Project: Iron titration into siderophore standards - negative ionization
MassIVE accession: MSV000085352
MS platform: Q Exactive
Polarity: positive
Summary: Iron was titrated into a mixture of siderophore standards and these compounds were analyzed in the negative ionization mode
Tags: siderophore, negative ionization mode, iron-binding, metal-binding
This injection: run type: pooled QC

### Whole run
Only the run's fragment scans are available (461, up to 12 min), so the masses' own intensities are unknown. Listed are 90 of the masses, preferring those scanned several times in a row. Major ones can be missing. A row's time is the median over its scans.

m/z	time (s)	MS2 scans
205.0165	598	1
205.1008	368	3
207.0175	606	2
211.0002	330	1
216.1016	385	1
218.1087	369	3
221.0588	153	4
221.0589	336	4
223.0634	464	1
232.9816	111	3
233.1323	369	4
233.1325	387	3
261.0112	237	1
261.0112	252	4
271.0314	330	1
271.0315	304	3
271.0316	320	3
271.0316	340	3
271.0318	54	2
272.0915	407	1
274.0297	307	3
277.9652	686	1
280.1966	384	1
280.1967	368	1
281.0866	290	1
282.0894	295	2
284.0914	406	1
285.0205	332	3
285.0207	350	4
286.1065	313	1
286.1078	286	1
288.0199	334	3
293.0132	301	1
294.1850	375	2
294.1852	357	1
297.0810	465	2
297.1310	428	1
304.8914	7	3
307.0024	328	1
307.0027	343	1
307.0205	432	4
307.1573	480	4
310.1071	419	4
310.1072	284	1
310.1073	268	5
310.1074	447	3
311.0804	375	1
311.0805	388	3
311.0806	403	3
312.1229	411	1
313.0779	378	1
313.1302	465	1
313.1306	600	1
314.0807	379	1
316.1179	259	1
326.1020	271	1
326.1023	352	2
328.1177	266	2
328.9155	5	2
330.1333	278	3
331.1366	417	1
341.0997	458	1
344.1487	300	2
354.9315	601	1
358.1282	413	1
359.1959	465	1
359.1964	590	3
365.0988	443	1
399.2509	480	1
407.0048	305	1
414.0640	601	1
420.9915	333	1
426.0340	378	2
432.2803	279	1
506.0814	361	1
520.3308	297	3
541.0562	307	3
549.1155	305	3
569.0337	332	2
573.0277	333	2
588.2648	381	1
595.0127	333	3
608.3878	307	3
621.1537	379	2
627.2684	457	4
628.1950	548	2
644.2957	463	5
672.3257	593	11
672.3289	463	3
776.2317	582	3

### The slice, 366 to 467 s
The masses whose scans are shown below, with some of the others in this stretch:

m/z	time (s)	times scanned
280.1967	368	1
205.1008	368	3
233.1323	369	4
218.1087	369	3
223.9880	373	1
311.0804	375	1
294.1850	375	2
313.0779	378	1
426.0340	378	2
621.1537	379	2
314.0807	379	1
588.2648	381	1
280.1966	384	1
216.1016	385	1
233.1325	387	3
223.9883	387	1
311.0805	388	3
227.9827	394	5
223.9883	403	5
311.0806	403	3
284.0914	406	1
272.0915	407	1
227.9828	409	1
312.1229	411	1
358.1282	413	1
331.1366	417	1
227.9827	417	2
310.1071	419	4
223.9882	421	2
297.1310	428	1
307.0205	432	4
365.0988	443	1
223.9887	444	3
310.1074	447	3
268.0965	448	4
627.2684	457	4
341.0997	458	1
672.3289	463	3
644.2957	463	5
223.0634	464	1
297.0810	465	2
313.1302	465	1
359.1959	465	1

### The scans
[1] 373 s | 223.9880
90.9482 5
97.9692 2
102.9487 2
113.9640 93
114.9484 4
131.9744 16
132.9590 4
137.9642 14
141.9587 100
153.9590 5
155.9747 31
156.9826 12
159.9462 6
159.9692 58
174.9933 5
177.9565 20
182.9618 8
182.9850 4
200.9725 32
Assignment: Reads as inorganic or metal-containing ion. Estimated probability 0.80.

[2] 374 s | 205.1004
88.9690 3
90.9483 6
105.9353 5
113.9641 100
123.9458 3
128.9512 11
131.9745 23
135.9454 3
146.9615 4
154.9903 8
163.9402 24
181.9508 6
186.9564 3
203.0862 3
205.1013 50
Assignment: Ion formula C16H13+; adduct and structure open. Possibly formed in the source. Much of the strong signal is not assigned to this ion.

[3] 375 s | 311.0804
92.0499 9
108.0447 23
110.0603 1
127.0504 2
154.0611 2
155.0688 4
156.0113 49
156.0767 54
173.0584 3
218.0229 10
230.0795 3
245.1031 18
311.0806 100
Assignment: C12H14N4O4S, seen as [M+H]+. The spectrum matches Sulfadimethoxine, COc1cc(NS(=O)(=O)c2ccc(N)cc2)nc(OC)n1 (MSI level 2). Belongs to Benzenoids / Benzene and substituted derivatives.
Assigned peaks: 92.0499 C6H6N+ | 108.0447 C6H6NO+ | 110.0603 C6H8NO+ | 127.0504 C5H7N2O2+ | 154.0611 C6H8N3O2+ | 156.0113 C6H6NO2S+ | 156.0767 C6H10N3O2+ | 218.0229 C6H8N3O4S+ (loss of C6H7N) | 245.1031 C12H13N4O2+ (loss of H2O2S) | 311.0806 precursor

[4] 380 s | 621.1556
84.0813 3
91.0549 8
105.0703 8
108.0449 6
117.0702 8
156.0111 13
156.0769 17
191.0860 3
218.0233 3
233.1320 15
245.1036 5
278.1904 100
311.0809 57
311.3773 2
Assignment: Appears at about the same time as scan 3, and together they fit one molecule, C12H14N4O4S, as [M+H]+ there and [2M+H]+ here. So this ion is probably C24H29N8O8S2+.
Assigned peaks: 91.0549 C7H7+ | 105.0703 C8H9+ | 108.0449 C6H6NO+ | 117.0702 C9H9+ | 156.0111 C6H6NO2S+ | 156.0769 C6H10N3O2+

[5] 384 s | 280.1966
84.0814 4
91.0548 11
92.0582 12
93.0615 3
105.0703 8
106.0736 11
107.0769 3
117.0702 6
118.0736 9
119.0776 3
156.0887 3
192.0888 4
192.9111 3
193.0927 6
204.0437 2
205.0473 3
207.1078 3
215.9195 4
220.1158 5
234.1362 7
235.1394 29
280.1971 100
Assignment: Mass differences fit C2H7N to 235.1394.

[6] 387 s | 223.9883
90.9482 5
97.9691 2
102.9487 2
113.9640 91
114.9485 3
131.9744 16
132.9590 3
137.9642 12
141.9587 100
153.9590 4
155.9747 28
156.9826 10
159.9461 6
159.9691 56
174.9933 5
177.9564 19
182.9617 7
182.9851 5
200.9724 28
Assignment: Reads as inorganic or metal-containing ion. Estimated probability 0.80.

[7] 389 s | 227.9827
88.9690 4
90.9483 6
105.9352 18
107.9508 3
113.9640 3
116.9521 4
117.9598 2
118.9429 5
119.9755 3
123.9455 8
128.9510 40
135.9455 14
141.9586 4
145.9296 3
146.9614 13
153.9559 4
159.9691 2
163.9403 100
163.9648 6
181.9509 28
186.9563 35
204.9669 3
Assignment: Reads as inorganic or metal-containing ion. Estimated probability 0.80.

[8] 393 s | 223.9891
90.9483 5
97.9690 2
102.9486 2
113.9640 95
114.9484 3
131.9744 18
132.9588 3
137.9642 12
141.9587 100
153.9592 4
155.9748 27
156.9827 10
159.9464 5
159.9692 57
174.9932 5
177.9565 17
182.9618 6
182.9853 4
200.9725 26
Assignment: Reads as inorganic or metal-containing ion. Estimated probability 0.80.

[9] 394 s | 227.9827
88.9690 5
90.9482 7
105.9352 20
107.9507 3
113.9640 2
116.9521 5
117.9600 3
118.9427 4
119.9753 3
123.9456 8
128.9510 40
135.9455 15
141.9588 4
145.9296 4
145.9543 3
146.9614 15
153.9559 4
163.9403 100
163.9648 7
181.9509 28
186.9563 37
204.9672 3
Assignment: Reads as inorganic or metal-containing ion. Estimated probability 0.80.

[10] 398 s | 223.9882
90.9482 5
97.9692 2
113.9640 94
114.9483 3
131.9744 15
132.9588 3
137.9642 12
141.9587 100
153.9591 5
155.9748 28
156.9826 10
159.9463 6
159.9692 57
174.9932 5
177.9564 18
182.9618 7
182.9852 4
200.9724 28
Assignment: Reads as inorganic or metal-containing ion. Estimated probability 0.80.

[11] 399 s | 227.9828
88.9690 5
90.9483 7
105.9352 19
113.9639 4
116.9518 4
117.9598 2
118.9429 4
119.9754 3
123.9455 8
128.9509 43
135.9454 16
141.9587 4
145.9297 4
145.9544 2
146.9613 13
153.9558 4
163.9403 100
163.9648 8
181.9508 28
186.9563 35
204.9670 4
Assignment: Reads as inorganic or metal-containing ion. Estimated probability 0.80.

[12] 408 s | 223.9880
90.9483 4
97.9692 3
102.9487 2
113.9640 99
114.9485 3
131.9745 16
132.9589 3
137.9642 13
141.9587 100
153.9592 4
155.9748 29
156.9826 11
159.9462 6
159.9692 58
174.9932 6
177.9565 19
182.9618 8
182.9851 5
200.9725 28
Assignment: Reads as inorganic or metal-containing ion. Estimated probability 0.80.

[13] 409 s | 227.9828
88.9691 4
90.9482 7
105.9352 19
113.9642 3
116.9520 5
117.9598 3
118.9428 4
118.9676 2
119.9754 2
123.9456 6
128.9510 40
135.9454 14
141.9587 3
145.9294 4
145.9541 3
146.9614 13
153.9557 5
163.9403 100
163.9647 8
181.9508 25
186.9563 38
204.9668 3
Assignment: Reads as inorganic or metal-containing ion. Estimated probability 0.80.

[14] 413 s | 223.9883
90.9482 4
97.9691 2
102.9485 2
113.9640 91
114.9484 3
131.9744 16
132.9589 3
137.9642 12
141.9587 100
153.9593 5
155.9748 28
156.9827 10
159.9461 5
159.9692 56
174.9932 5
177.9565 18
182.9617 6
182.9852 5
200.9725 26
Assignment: Reads as inorganic or metal-containing ion. Estimated probability 0.80.

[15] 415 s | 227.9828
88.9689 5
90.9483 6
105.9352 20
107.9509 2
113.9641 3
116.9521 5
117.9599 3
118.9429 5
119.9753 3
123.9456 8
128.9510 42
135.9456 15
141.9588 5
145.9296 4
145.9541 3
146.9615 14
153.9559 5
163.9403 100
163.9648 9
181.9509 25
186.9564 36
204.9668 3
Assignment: Reads as inorganic or metal-containing ion. Estimated probability 0.80.

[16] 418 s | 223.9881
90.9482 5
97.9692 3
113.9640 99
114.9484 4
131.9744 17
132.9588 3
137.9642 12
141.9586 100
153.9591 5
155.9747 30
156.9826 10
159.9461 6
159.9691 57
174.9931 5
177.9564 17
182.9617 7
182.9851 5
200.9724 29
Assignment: Reads as inorganic or metal-containing ion. Estimated probability 0.80.

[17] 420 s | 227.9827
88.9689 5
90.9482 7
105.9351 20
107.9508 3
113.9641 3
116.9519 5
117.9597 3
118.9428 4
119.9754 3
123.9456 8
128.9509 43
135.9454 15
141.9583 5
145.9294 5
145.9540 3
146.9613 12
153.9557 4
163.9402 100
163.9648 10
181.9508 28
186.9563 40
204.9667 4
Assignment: Reads as inorganic or metal-containing ion. Estimated probability 0.80.

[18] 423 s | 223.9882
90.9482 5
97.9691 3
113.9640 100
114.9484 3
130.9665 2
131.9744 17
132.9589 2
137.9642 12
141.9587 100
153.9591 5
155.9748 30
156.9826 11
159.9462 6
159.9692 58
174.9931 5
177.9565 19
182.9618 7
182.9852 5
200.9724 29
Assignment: Reads as inorganic or metal-containing ion. Estimated probability 0.80.

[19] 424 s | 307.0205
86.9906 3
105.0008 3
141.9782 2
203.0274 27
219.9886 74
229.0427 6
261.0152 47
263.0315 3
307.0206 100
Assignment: [M+H]+ of C13H10N2O3S2; best candidate, uncertain: O=C(O)C1CSC(c2csc(-c3ccccc3O)n2)=N1. Estimated probability 0.55. Likely class: Carboxylic acids and derivatives.
Assigned peaks: 86.9906 C3H3OS+ | 203.0274 C10H7N2OS+ | 219.9886 C10H6NOS2+ (loss of C3H5NO2) | 229.0427 C12H9N2OS+ (loss of CH2O2S) | 261.0152 C12H9N2OS2+ (loss of CH2O2) | 307.0206 precursor
Candidates for C13H10N2O3S2 [M+H]+, with the chance of each: O=C(O)C1CSC(c2csc(-c3ccccc3O)n2)=N1, p=55% | C=COc1ccc2nc(C3=NC(C(=O)O)CS3)sc2c1, p=6% | O=C(O)C1CSC(C=Cc2nc3ccc(O)cc3s2)=N1, p=3% | other, p=36%

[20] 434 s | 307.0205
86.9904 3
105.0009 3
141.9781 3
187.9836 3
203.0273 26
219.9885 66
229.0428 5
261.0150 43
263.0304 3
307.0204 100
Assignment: [M+H]+ of C13H10N2O3S2; best candidate, uncertain: O=C(O)C1CSC(c2csc(-c3ccccc3O)n2)=N1. Estimated probability 0.55. Likely class: Carboxylic acids and derivatives.
Assigned peaks: 86.9904 C3H3OS+ | 141.9781 C5H4NS2+ | 187.9836 C6H6NO2S2+ | 203.0273 C10H7N2OS+ | 219.9885 C10H6NOS2+ (loss of C3H5NO2) | 229.0428 C12H9N2OS+ (loss of CH2O2S) | 261.0150 C12H9N2OS2+ (loss of CH2O2) | 263.0304 C12H11N2OS2+ (loss of CO2) | 307.0204 precursor
Candidates for C13H10N2O3S2 [M+H]+, with the chance of each: O=C(O)C1CSC(c2csc(-c3ccccc3O)n2)=N1, p=55% | C=COc1ccc2nc(C3=NC(C(=O)O)CS3)sc2c1, p=6% | O=C(O)C1CSC(C=Cc2nc3ccc(O)cc3s2)=N1, p=3% | other, p=36%

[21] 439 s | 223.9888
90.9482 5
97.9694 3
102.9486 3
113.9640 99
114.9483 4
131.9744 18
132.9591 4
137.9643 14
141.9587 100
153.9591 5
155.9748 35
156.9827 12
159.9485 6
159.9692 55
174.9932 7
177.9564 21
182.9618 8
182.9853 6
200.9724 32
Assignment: Reads as inorganic or metal-containing ion. Estimated probability 0.80.

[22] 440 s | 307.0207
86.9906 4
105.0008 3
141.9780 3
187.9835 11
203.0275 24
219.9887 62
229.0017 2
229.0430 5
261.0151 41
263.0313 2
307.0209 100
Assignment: [M+H]+ of C13H10N2O3S2; best candidate, uncertain: O=C(O)C1CSC(c2csc(-c3ccccc3O)n2)=N1. Estimated probability 0.53. Likely class: Carboxylic acids and derivatives.
Assigned peaks: 86.9906 C3H3OS+ | 105.0008 C3H5O2S+ | 141.9780 C5H4NS2+ | 187.9835 C6H6NO2S2+ | 203.0275 C10H7N2OS+ | 219.9887 C10H6NOS2+ (loss of C3H5NO2) | 229.0430 C12H9N2OS+ (loss of CH2O2S) | 261.0151 C12H9N2OS2+ (loss of CH2O2) | 307.0209 precursor
Candidates for C13H10N2O3S2 [M+H]+, with the chance of each: O=C(O)C1CSC(c2csc(-c3ccccc3O)n2)=N1, p=53% | C=COc1ccc2nc(C3=NC(C(=O)O)CS3)sc2c1, p=4% | other, p=43%

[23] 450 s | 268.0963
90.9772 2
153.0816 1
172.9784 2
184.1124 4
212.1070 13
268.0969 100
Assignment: Best ion formula, uncertain: C16H14NO3+. Estimated probability 0.54.
Assigned peaks: 184.1124 C13H14N+ (loss of C3O3) | 212.1070 C14H14NO+ (loss of C2O2) | 268.0969 precursor

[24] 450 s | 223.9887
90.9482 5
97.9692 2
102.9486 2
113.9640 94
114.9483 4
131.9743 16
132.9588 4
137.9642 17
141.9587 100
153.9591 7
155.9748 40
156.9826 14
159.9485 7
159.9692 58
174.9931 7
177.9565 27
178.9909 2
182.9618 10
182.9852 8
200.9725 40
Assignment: Reads as inorganic or metal-containing ion. Estimated probability 0.80.

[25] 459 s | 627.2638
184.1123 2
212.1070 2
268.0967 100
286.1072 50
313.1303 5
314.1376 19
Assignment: Candidate ion formulas, none certain: C29H40N4NaO10+ 0.08.

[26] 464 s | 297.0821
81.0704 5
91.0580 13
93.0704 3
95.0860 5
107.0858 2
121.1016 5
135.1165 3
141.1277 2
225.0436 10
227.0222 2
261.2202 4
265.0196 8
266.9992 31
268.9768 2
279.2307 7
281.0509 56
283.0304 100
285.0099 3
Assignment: Probably not a sample metabolite as such: iron adduct ion, FeC10H25O4S+. Estimated probability 0.68.

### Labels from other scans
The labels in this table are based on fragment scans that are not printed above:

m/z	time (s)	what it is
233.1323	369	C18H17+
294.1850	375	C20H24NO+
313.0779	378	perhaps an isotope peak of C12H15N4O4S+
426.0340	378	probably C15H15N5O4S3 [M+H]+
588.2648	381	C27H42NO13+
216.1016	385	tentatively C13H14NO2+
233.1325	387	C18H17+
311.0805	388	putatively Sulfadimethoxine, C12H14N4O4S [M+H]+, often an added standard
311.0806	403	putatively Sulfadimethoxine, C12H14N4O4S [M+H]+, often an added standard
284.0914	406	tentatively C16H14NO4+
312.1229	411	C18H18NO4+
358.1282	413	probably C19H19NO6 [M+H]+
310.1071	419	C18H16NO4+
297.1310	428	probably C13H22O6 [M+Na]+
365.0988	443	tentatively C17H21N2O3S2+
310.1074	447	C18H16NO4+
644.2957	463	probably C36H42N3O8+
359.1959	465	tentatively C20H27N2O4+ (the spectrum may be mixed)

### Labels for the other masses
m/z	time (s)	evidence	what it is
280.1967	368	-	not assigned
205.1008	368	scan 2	probably C16H13+ (the spectrum may be mixed)
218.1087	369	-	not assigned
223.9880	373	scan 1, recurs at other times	probably an inorganic or metal-containing ion (perhaps background, or a peak's tail)
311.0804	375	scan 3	putatively Sulfadimethoxine, C12H14N4O4S [M+H]+, often an added standard
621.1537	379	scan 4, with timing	probably [2M+H]+ of the molecule that gives 311.0804 (putatively Sulfadimethoxine), often an added standard
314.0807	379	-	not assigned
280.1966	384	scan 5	not assigned
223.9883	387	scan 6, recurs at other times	probably an inorganic or metal-containing ion (perhaps background, or a peak's tail)
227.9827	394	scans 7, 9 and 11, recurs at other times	probably an inorganic or metal-containing ion (perhaps background, or a peak's tail)
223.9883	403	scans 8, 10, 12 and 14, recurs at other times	probably an inorganic or metal-containing ion (perhaps background, or a peak's tail)
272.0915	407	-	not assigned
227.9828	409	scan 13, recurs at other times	probably an inorganic or metal-containing ion (perhaps background, or a peak's tail)
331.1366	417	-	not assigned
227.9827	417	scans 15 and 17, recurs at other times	probably an inorganic or metal-containing ion (perhaps background, or a peak's tail)
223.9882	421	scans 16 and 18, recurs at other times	probably an inorganic or metal-containing ion (perhaps background, or a peak's tail)
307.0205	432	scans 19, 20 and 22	tentatively O=C(O)C1CSC(c2csc(-c3ccccc3O)n2)=N1, C13H10N2O3S2 [M+H]+
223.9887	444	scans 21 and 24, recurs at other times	probably an inorganic or metal-containing ion (perhaps background, or a peak's tail)
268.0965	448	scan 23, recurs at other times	tentatively C16H14NO3+ (perhaps background, or a peak's tail)
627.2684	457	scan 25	not assigned
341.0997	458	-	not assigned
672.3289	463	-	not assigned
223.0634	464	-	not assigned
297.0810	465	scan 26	probably an iron adduct ion
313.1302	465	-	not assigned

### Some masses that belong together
- At 375 s, 2 masses probably come from one molecule, putatively Sulfadimethoxine (C12H14N4O4S), often an added standard: 311.0804 [M+H]+ and 621.1537 [2M+H]+.